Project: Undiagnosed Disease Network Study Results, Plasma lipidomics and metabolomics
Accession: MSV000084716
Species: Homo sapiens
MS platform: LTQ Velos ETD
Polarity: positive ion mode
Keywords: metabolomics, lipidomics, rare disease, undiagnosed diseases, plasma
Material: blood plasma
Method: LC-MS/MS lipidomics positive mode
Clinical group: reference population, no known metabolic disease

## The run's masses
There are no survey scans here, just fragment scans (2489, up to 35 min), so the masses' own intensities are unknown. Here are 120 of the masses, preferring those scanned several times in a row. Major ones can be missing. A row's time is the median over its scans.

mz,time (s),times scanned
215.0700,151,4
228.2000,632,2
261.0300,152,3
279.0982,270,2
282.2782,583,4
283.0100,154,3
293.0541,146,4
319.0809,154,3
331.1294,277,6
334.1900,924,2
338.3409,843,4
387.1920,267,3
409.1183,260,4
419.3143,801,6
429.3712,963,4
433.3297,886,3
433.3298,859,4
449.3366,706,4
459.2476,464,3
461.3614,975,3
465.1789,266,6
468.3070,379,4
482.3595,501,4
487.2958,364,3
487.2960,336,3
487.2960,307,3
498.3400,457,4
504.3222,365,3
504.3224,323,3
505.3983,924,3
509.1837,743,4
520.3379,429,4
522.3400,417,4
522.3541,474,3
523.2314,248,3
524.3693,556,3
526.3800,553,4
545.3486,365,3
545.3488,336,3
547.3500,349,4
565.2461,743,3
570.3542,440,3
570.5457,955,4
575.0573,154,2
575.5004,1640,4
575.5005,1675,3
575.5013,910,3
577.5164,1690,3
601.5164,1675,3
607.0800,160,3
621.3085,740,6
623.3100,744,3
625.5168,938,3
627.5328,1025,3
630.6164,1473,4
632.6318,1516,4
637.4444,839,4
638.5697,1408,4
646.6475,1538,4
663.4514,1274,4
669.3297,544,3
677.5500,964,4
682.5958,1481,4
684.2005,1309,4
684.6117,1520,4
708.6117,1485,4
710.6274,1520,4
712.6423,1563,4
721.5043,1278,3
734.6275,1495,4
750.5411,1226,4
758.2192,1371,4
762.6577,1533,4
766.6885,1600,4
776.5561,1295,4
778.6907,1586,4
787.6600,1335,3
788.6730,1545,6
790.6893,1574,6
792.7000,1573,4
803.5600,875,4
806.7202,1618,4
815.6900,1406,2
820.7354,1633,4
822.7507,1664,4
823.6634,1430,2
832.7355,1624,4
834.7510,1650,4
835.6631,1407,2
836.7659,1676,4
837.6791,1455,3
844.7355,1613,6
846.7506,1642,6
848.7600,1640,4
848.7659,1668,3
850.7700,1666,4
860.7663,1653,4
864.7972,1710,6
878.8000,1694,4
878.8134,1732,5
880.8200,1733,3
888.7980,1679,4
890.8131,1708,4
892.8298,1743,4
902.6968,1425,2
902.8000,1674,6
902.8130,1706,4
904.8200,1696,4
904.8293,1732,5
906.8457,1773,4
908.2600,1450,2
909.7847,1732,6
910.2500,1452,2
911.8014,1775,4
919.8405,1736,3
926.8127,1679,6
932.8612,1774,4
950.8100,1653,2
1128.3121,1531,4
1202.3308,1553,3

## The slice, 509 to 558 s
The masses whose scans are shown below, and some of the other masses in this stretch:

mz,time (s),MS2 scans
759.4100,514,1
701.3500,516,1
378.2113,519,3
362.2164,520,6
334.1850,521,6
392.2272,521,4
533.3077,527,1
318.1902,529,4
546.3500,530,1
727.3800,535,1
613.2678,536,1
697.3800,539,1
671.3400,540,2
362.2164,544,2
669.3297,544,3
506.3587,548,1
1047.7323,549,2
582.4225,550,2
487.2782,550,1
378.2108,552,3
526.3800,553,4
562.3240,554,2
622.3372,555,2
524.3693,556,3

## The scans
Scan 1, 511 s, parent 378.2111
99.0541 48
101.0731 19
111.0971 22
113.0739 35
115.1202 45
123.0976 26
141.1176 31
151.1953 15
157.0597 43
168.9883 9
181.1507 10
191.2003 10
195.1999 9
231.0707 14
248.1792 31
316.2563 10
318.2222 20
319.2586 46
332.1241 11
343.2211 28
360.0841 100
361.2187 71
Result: Ion formula probably C17H32NO8+. A better scan would help confirm this.

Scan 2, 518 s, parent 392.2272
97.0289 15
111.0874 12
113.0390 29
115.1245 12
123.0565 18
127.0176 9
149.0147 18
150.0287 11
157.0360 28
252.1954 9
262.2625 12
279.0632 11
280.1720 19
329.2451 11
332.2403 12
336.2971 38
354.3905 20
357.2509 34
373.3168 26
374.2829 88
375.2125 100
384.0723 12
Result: Ion formula probably C18H34NO8+. A better scan would help confirm this.

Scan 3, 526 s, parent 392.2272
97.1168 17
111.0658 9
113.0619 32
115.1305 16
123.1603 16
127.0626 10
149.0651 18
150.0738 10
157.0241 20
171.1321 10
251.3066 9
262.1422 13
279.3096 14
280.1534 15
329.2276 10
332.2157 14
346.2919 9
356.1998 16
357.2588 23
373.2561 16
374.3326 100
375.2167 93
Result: Ion formula probably C18H34NO8+. A better scan would help confirm this.

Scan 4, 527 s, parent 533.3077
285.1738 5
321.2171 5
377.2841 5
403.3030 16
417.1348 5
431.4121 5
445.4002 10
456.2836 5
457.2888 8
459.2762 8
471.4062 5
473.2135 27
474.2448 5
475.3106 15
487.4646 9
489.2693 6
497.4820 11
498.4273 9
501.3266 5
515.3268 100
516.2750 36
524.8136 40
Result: Ion formula probably C28H46NaO8+. A better scan would help confirm this.

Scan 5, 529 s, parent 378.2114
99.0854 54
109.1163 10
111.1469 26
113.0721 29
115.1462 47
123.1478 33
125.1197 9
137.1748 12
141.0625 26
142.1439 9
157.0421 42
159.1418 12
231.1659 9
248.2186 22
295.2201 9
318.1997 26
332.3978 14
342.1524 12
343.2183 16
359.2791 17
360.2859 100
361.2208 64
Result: Ion formula probably C17H32NO8+. A better scan would help confirm this.

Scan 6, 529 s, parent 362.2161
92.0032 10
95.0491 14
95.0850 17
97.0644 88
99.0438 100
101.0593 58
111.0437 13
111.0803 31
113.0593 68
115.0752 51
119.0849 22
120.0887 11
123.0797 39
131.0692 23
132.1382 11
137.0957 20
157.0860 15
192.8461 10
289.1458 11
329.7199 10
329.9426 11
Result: Ion C17H32NO7+, likely [M+NH4]+ of C17H28O7; structure open.
Fragment ions: 95.0491: C6H7O+; 95.0850: C7H11+; 97.0644: C6H9O+; 99.0438: C5H7O2+; 101.0593: C5H9O2+; 111.0437: C6H7O2+; 111.0803: C7H11O+; 113.0593: C6H9O2+; 115.0752: C6H11O2+; 119.0849: C9H11+; 123.0797: C8H11O+; 131.0692: C6H11O3+; 137.0957: C9H13O+; 157.0860: C8H13O3+

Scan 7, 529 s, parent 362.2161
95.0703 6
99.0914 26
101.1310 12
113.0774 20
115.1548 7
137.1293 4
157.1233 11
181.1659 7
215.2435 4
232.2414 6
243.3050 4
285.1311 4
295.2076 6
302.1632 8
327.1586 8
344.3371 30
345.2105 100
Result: Composition C17H32NO7+; not identified further. A better scan would help confirm this.

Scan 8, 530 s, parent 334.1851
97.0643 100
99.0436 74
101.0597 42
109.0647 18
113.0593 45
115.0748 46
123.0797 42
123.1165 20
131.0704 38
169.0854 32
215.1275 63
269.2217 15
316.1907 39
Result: Ion formula probably C15H28NO7+. This spectrum alone may not be enough to confirm it.
Fragment ions: 97.0643: C6H9O+; 99.0436: C5H7O2+; 101.0597: C5H9O2+; 109.0647: C7H9O+; 113.0593: C6H9O2+; 115.0748: C6H11O2+; 123.0797: C8H11O+; 123.1165: C9H15+; 131.0704: C6H11O3+; 169.0854: C9H13O3+; 215.1275: C11H19O4+

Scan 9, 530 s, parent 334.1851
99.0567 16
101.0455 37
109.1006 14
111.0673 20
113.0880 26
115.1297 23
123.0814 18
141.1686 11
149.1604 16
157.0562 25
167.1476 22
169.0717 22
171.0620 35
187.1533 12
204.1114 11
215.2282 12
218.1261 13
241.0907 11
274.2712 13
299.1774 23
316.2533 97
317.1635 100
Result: Small ions: 169.0717 C6H9N4O2+, 109.1006 C8H13+. No formula scored well. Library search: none.

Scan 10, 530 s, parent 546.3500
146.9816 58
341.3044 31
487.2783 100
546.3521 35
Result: Likely the lipid LPC 18:0 (C26H54NO7P, [M+Na]+).
Fragment ions: 146.9816: C2H5NaO4P+; 341.3044: C21H41O3+; 487.2783: C23H45NaO7P+ loss of C3H9N; 546.3521: C26H54NNaO7P+ (precursor)

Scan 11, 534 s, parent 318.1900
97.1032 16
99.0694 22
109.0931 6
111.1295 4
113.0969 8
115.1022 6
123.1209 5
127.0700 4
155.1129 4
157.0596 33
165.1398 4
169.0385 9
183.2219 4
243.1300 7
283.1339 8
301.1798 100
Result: Composition C15H28NO6+; not identified further. A better scan would help confirm this. Much of the strong signal is not assigned to this ion.

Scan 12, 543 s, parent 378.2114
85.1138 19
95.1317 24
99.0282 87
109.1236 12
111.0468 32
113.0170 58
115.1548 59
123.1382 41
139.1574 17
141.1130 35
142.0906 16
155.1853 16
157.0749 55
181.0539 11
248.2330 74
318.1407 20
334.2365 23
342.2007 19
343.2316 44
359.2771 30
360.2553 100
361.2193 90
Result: Small ions: 141.1130 C6H13N4+. No formula scored well. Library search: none.

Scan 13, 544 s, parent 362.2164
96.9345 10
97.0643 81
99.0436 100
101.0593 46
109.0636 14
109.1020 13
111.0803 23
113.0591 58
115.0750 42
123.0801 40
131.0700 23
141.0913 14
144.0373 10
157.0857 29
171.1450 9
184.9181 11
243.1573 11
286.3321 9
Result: Ion C17H32NO7+, likely [M+NH4]+ of C17H28O7; structure open.
Fragment ions: 97.0643: C6H9O+; 99.0436: C5H7O2+; 101.0593: C5H9O2+; 109.0636: C7H9O+; 111.0803: C7H11O+; 113.0591: C6H9O2+; 115.0750: C6H11O2+; 123.0801: C8H11O+; 131.0700: C6H11O3+; 141.0913: C8H13O2+; 157.0857: C8H13O3+

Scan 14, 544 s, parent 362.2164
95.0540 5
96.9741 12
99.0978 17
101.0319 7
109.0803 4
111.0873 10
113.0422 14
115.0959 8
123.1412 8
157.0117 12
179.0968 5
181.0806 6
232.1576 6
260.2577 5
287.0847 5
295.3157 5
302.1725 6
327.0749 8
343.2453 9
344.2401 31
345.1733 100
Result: Composition C17H32NO7+; not identified further. A better scan would help confirm this.

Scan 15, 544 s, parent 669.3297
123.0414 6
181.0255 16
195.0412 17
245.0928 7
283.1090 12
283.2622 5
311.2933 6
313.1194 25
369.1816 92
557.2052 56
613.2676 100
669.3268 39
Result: Ion formula probably C34H55O9P2+. This spectrum alone may not be enough to confirm it.
Possible structures for C34H54O9P2 [M+H]+ (probability): COP(=O)(OCC1(CO)COP(=O)(Oc2ccc(C(C)(C)C)cc2C(C)(C)C)OC1)Oc1ccc(C(C)(C)C)cc1C(C)(C)C (in silico), p=0.10; not listed, p=0.90
Fragment ions: 181.0255: C5H10O5P+; 195.0412: C6H12O5P+; 245.0928: C11H18O4P+; 283.1090: C14H20O4P+; 283.2622: C18H35O2+; 311.2933: C20H39O2+; 313.1194: C15H22O5P+; 369.1816: C19H30O5P+; 557.2052: C26H39O9P2+; 613.2676: C30H47O9P2+ loss of C4H8; 669.3268: C34H55O9P2+ (precursor)

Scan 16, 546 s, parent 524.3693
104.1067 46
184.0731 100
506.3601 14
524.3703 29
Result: lysophosphatidylcholine; LPC 18:0; C26H54NO7P; [M+H]+.
Fragment ions: 104.1067: C5H14NO+; 184.0731: C5H15NO4P+; 506.3601: C26H53NO6P+ loss of H2O; 524.3703: C26H55NO7P+ (precursor)

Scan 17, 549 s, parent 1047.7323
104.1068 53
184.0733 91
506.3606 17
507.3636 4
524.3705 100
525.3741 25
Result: Composition C52H109N2O14P2+; not identified further. Class: Glycerophospholipids.
Fragment ions: 104.1068: C5H14NO+; 184.0733: C5H15NO4P+

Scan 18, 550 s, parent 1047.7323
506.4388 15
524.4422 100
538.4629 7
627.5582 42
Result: Composition C52H109N2O14P2+; not identified further. A better scan would help confirm this. Much of the strong signal is not assigned to this ion.

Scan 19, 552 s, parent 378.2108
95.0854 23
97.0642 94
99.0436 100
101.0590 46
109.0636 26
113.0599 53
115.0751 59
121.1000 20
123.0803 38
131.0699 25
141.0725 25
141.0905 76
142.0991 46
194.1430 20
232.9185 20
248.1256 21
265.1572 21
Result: Ion formula probably C17H32NO8+. This spectrum alone may not be enough to confirm it.
Fragment ions: 95.0854: C7H11+; 97.0642: C6H9O+; 99.0436: C5H7O2+; 101.0590: C5H9O2+; 109.0636: C7H9O+; 113.0599: C6H9O2+; 115.0751: C6H11O2+; 121.1000: C9H13+; 123.0803: C8H11O+; 131.0699: C6H11O3+; 141.0905: C8H13O2+

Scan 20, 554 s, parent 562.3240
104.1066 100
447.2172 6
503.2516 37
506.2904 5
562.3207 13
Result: Comes out with scan 16, and the two masses fit one molecule, C26H54NO7P, as [M+H]+ there and [M+K]+ here. Tentatively the lipid LPC 18:0 (C26H54NO7P, [M+K]+).
Fragment ions: 104.1066: C5H14NO+; 503.2516: C23H45KO7P+ loss of C3H9N; 562.3207: C26H54KNO7P+ (precursor)

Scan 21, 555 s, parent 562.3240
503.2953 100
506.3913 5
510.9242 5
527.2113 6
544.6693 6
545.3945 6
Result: Comes out with scan 16, and together they fit one molecule, C26H54NO7P, as [M+H]+ there and [M+K]+ here. The ion is then C26H54KNO7P+.

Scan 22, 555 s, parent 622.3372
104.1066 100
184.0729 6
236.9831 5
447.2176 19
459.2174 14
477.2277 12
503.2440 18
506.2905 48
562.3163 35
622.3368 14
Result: Precursor loses C2H4O2 to 562.3163. Small ions: 104.1066 C5H14NO+. Possible markers: 104.1066 (choline). No formula scored well. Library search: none.

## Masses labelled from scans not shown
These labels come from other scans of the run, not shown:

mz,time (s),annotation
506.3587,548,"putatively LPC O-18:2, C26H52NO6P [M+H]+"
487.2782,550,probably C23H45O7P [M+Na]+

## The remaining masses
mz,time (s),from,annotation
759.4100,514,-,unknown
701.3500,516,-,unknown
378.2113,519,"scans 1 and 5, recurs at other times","tentatively C17H32NO8+ (perhaps background, or a peak's tail)"
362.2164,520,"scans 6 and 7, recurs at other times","probably C17H28O7 [M+NH4]+ (perhaps background, or a peak's tail)"
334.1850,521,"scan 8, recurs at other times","tentatively C15H28NO7+ (perhaps background, or a peak's tail)"
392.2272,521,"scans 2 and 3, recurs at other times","tentatively C18H34NO8+ (perhaps background, or a peak's tail)"
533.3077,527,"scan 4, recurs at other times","tentatively C28H46NaO8+ (perhaps background, or a peak's tail)"
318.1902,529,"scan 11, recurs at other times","probably C15H28NO6+ (the spectrum may be mixed) (perhaps background, or a peak's tail)"
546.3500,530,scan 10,"likely LPC 18:0, C26H54NO7P [M+Na]+"
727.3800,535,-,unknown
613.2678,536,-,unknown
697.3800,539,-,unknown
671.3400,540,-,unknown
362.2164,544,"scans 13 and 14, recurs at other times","probably C17H28O7 [M+NH4]+ (perhaps background, or a peak's tail)"
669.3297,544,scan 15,tentatively C34H55O9P2+
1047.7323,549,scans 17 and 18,C52H109N2O14P2+
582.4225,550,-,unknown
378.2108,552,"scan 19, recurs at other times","tentatively C17H32NO8+ (perhaps background, or a peak's tail)"
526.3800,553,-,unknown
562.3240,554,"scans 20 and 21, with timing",probably [M+K]+ of the molecule that gives 524.3693 (LPC 18:0)
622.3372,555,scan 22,unknown
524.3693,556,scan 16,"LPC 18:0, C26H54NO7P [M+H]+"

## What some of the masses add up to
- At 556 s, 2 masses probably come from one molecule, LPC 18:0 (C26H54NO7P): 524.3693 [M+H]+ and 562.3240 [M+K]+.